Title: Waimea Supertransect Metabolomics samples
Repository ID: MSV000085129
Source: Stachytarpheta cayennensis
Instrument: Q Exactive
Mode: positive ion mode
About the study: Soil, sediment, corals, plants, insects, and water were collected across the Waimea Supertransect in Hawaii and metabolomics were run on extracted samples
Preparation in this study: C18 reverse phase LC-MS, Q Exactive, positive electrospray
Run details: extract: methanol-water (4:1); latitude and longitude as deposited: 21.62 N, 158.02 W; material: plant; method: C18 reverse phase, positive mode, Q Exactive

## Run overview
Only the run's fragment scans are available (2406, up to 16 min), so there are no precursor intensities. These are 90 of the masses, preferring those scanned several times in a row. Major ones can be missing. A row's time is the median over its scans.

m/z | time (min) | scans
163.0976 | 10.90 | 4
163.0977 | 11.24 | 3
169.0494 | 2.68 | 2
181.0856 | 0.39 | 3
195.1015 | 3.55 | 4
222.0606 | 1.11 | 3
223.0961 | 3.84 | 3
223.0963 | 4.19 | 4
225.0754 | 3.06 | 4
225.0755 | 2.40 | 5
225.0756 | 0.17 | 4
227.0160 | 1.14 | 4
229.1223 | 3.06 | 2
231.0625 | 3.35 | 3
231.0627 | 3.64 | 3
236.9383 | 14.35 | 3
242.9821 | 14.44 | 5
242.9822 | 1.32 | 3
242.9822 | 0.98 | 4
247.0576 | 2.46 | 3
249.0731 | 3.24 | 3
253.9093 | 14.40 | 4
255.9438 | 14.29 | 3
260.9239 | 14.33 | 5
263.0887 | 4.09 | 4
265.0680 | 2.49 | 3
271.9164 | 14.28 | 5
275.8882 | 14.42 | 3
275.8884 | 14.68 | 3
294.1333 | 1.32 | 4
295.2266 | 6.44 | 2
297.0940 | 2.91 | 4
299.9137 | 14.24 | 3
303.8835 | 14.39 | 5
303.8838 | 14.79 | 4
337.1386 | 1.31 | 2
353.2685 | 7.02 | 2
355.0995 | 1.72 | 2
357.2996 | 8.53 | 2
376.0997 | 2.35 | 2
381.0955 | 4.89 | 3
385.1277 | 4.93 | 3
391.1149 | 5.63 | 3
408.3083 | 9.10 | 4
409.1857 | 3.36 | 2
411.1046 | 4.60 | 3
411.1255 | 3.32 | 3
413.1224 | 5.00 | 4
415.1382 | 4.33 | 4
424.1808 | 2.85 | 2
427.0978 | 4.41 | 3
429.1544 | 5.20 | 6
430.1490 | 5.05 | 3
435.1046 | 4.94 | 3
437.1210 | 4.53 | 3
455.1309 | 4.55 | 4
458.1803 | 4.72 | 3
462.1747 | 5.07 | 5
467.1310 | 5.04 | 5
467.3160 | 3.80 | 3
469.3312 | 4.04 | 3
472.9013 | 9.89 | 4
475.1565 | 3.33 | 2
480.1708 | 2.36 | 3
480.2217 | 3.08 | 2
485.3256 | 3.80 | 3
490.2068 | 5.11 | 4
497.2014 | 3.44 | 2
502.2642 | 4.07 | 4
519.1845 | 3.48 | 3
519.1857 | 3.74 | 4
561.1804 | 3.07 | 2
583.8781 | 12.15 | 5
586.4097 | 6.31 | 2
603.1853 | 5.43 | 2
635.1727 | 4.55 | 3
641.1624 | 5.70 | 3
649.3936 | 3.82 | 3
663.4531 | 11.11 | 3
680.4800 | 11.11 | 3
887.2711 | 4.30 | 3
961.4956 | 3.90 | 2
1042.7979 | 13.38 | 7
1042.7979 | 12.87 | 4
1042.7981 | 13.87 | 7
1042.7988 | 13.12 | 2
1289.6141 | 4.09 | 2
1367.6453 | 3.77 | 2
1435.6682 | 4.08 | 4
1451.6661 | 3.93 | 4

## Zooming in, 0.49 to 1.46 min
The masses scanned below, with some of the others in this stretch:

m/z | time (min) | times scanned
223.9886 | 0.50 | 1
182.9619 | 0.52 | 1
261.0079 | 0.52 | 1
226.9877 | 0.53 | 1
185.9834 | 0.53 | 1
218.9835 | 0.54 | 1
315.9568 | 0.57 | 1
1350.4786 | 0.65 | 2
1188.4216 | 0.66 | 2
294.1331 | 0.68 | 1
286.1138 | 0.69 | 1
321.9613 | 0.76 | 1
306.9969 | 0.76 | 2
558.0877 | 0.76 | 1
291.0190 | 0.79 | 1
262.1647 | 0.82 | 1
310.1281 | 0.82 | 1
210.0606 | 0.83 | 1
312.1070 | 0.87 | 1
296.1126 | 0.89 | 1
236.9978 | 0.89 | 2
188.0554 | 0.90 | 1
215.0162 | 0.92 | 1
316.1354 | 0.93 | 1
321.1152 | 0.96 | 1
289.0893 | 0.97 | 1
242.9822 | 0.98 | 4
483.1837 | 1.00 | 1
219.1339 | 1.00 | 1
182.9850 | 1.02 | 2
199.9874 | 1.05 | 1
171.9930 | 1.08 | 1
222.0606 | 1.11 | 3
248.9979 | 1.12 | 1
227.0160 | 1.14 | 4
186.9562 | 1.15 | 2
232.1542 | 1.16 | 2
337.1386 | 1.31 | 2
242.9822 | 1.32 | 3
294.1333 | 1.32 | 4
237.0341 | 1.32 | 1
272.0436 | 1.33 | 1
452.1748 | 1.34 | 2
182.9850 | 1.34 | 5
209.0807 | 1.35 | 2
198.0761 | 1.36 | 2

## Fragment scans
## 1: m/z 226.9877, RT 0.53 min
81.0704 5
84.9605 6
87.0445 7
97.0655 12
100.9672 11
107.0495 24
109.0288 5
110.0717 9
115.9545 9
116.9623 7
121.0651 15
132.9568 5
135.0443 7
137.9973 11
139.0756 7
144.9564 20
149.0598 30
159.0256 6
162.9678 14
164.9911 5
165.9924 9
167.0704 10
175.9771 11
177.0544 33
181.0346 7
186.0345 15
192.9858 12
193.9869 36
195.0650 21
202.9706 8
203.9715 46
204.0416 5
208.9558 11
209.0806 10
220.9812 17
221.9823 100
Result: Probably not a sample metabolite as such: iron adduct ion, FeC7H9NO4+.

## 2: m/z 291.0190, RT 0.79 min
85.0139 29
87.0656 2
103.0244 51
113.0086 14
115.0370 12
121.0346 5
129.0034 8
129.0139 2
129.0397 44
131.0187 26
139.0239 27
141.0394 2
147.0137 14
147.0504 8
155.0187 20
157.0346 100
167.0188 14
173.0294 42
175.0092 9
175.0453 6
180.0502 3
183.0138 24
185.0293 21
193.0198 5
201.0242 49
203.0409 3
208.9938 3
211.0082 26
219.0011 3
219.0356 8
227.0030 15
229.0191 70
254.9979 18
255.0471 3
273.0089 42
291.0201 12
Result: Losses from the precursor: H2O to 273.0089, 2 H2O to 254.9979, CH2O2 + H2O to 227.0030.

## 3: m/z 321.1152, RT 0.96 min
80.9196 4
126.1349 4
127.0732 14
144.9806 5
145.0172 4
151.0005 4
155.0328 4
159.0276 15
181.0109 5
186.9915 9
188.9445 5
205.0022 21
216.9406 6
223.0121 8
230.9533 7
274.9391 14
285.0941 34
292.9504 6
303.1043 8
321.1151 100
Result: Losses from the precursor: H2O to 303.1043, 2 H2O to 285.0941.

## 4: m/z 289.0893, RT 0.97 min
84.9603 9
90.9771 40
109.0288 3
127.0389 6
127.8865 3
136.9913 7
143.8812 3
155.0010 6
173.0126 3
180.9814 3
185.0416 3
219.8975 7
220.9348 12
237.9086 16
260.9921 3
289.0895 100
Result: Composition C10H18NaO8+; not identified further. A better scan would help confirm this.

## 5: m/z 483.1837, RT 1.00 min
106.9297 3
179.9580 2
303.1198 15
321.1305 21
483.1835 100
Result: Best ion formula, uncertain: C21H32NaO11+. A better scan would help confirm this.
Peak formulas, by exact mass:
- 303.1198 C15H20NaO5+
- 321.1305 C15H22NaO6+
- 483.1835 C21H32NaO11+ (precursor)

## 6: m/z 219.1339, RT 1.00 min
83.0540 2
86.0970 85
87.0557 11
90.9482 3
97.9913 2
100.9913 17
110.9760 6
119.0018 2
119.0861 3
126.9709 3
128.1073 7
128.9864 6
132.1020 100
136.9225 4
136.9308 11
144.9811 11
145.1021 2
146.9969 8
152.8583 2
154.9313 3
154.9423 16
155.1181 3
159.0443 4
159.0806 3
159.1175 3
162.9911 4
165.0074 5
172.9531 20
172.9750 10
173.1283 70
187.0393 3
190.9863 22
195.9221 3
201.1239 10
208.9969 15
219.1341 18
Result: [M+H]+ of C9H18N2O4; a weak lead is Serylleucine, CC(C)CC(NC(=O)C(N)CO)C(=O)O or something close to it. A better scan would help confirm this.
Peak formulas, by exact mass:
- 86.0970 C5H12N+
- 87.0557 C3H7N2O+
- 128.1073 C7H14NO+ (C2H5NO3 lost)
- 132.1020 C6H14NO2+ (C3H5NO2 lost)
- 173.1283 C8H17N2O2+ (CH2O2 lost)
- 201.1239 C9H17N2O3+ (H2O lost)
- 219.1341 C9H19N2O4+ (precursor)
Candidates for C9H18N2O4 [M+H]+, with the chance of each:
- 0.40 Serylleucine, CC(C)CC(NC(=O)C(N)CO)C(=O)O
- 0.12 Ser-Ile, CCC(C)C(NC(=O)C(N)CO)C(=O)O
- 0.06 CC(C)CC(NC(=O)C(O)CN)C(=O)O
- 0.42 other

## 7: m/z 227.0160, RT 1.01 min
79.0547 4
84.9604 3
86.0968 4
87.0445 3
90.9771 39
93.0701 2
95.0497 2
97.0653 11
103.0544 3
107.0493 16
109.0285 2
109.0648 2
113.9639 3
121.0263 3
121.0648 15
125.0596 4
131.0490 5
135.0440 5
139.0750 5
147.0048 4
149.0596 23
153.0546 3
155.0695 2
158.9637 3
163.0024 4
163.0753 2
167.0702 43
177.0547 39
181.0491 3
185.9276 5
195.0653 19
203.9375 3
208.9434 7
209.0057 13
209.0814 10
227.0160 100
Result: Best ion formula, uncertain: C7H8NaO7+. Some main peaks are unassigned, so the spectrum may be mixed.

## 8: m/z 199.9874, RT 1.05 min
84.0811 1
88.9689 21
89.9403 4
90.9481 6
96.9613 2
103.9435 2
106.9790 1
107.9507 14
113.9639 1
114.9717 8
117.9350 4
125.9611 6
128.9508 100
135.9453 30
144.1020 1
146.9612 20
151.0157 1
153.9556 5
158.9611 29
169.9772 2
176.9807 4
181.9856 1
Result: Reads as inorganic or metal-containing ion.

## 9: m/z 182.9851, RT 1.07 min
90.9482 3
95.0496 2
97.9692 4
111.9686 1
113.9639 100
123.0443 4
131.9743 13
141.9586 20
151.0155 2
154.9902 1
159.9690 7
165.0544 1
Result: Reads as inorganic or metal-containing ion.

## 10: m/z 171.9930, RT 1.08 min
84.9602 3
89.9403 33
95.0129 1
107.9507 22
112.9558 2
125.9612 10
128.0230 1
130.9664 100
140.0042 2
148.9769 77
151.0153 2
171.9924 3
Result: Reads as inorganic or metal-containing ion.

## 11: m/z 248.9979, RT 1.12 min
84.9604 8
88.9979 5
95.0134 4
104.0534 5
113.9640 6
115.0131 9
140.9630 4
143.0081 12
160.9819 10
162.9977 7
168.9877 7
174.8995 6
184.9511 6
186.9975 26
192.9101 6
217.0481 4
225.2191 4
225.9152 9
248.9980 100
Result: Reads as inorganic or metal-containing ion. A better scan would help confirm this.

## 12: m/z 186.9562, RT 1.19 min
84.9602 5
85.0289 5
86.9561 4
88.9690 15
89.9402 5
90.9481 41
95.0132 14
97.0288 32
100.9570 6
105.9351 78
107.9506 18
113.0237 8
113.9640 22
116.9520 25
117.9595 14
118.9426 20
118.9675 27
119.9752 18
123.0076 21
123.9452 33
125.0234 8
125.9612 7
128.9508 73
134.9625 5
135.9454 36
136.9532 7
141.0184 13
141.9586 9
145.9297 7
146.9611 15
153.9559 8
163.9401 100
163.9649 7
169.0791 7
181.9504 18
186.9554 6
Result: Reads as inorganic or metal-containing ion.

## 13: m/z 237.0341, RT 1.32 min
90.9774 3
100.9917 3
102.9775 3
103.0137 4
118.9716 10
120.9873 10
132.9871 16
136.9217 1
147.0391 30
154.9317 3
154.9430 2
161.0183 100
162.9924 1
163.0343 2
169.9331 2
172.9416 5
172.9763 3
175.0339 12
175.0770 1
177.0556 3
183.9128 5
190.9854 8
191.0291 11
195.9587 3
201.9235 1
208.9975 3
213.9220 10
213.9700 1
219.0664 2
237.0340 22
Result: Reads as inorganic or metal-containing ion.

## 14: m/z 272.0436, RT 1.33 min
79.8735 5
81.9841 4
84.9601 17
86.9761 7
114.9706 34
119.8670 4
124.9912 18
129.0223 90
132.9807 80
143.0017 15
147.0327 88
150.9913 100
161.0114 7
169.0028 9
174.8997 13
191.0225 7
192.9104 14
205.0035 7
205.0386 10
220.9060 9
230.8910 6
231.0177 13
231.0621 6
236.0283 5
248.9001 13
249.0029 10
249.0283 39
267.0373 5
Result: Probably not a sample metabolite as such: calcium adduct ion, CaC9H14NO6+.

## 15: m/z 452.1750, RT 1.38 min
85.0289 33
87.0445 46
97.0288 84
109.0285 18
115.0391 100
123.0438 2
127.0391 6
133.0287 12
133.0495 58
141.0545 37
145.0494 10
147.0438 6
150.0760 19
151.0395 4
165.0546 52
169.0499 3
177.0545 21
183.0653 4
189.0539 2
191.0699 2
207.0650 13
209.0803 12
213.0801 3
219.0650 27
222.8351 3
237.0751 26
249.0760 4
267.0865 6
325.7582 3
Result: [M+NH4]+ of C18H26O12; a weak lead is COc1cc(OC2OC(COC3OCC(O)(CO)C3O)C(O)C(O)C2O)ccc1O or something close to it.
Peak formulas, by exact mass:
- 85.0289 C4H5O2+
- 87.0445 C4H7O2+
- 97.0288 C5H5O2+
- 109.0285 C6H5O2+
- 115.0391 C5H7O3+
- 127.0391 C6H7O3+
- 133.0287 C8H5O2+
- 133.0495 C5H9O4+
- 141.0545 C7H9O3+
- 145.0494 C6H9O4+
- 147.0438 C9H7O2+
- 150.0760 C5H12NO4+
- 165.0546 C9H9O3+
- 177.0545 C10H9O3+
- 183.0653 C9H11O4+
- 207.0650 C11H11O4+
- 209.0803 C11H13O4+
- 219.0650 C12H11O4+
- 237.0751 C12H13O5+
Candidates for C18H26O12 [M+NH4]+, with the chance of each:
- 0.32 COc1cc(OC2OC(COC3OCC(O)(CO)C3O)C(O)C(O)C2O)ccc1O
- 0.05 COc1cc(OC2OC(CO)C(O)C(O)C2OC2OCC(O)(CO)C2O)ccc1O
- 0.63 other

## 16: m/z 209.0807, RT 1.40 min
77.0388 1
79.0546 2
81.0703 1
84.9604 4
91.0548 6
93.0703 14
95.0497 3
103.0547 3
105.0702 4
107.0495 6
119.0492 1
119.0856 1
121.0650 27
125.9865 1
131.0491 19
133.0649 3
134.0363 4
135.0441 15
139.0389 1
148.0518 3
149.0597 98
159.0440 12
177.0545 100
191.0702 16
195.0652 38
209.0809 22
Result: Composition C11H13O4+; not identified further.
Peak formulas, by exact mass:
- 91.0548 C7H7+
- 93.0703 C7H9+
- 105.0702 C8H9+
- 107.0495 C7H7O+
- 121.0650 C8H9O+ (C3H4O3 lost)
- 131.0491 C9H7O+ (C2H6O3 lost)
- 135.0441 C8H7O2+ (C3H6O2 lost)
- 149.0597 C9H9O2+ (C2H4O2 lost)
- 159.0440 C10H7O2+
- 177.0545 C10H9O3+ (CH4O lost)
- 191.0702 C11H11O3+ (H2O lost)
- 195.0652 C10H11O4+ (CH2 lost)
- 209.0809 C11H13O4+ (precursor)

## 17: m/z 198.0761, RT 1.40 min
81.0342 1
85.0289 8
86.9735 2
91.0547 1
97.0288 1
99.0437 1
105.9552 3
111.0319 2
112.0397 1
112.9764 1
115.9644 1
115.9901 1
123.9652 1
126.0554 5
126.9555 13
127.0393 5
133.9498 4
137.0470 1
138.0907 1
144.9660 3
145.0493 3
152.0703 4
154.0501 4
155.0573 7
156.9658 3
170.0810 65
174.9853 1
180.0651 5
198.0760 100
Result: Composition C9H12NO4+; not identified further.
Peak formulas, by exact mass:
- 85.0289 C4H5O2+
- 126.0554 C6H8NO2+ (C3H4O2 lost)
- 127.0393 C6H7O3+ (C3H5NO lost)
- 145.0493 C6H9O4+ (C3H3N lost)
- 152.0703 C8H10NO2+ (CH2O2 lost)
- 154.0501 C7H8NO3+ (C2H4O lost)
- 155.0573 C7H9NO3+•
- 170.0810 C8H12NO3+ (CO lost)
- 180.0651 C9H10NO3+ (H2O lost)
- 198.0760 C9H12NO4+ (precursor)

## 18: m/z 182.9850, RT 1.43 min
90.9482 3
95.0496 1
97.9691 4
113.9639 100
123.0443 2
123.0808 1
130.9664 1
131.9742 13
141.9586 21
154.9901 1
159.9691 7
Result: Reads as inorganic or metal-containing ion.

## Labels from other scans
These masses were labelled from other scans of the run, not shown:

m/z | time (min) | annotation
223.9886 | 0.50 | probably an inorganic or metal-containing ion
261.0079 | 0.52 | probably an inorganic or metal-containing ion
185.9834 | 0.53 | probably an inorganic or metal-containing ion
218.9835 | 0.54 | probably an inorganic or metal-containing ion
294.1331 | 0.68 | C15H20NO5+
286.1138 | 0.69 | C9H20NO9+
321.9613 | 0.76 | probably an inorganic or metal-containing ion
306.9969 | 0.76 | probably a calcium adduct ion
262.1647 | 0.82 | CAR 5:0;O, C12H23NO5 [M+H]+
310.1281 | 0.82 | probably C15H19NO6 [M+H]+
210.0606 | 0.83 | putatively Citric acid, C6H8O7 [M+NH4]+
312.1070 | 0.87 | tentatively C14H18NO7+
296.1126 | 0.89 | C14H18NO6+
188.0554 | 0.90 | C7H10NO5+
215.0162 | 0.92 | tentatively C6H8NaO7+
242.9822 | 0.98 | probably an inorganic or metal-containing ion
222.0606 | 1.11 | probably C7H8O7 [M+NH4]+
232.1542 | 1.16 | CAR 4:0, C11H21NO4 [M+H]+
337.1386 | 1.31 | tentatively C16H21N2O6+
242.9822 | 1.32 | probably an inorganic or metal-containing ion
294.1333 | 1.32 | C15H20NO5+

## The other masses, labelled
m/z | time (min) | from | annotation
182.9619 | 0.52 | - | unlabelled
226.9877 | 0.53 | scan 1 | probably an iron adduct ion
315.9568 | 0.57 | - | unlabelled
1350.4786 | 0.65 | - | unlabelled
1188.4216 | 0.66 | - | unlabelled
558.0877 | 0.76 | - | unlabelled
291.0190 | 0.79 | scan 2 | unlabelled
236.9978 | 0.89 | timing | probably [M+2Na-H]+ of the molecule that gives 210.0606 (putatively Citric acid)
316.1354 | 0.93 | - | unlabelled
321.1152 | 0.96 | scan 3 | unlabelled
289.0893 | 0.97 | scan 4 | probably C10H18NaO8+
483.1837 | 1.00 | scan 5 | tentatively C21H32NaO11+
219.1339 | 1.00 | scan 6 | tentatively Serylleucine or an isomer, C9H18N2O4 [M+H]+
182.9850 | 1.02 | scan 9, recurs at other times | probably an inorganic or metal-containing ion (perhaps background, or a peak's tail)
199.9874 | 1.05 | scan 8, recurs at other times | probably an inorganic or metal-containing ion (perhaps background, or a peak's tail)
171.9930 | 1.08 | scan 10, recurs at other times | probably an inorganic or metal-containing ion (perhaps background, or a peak's tail)
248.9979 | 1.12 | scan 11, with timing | probably [M+2Na-H]+ of the molecule that gives 222.0606 (C7H8O7)
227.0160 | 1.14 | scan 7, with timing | probably [M+Na]+ of the molecule that gives 222.0606 (C7H8O7)
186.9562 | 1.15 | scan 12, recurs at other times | probably an inorganic or metal-containing ion (perhaps background, or a peak's tail)
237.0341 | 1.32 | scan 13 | probably an inorganic or metal-containing ion
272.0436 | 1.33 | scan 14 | probably a calcium adduct ion
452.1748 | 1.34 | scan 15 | tentatively COc1cc(OC2OC(COC3OCC(O)(CO)C3O)C(O)C(O)C2O)ccc1O or an isomer, C18H26O12 [M+NH4]+
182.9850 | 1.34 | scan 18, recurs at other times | probably an inorganic or metal-containing ion (perhaps background, or a peak's tail)
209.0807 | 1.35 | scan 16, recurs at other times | C11H13O4+ (perhaps background, or a peak's tail)
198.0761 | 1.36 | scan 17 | C9H12NO4+

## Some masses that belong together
- At 0.83 min, 2 masses probably come from one molecule, putatively Citric acid (C6H8O7): 210.0606 [M+NH4]+ and 236.9978 [M+2Na-H]+.
- At 1.11 min, 3 masses probably come from one molecule, C7H8O7: 222.0606 [M+NH4]+, 227.0160 [M+Na]+ and 248.9979 [M+2Na-H]+.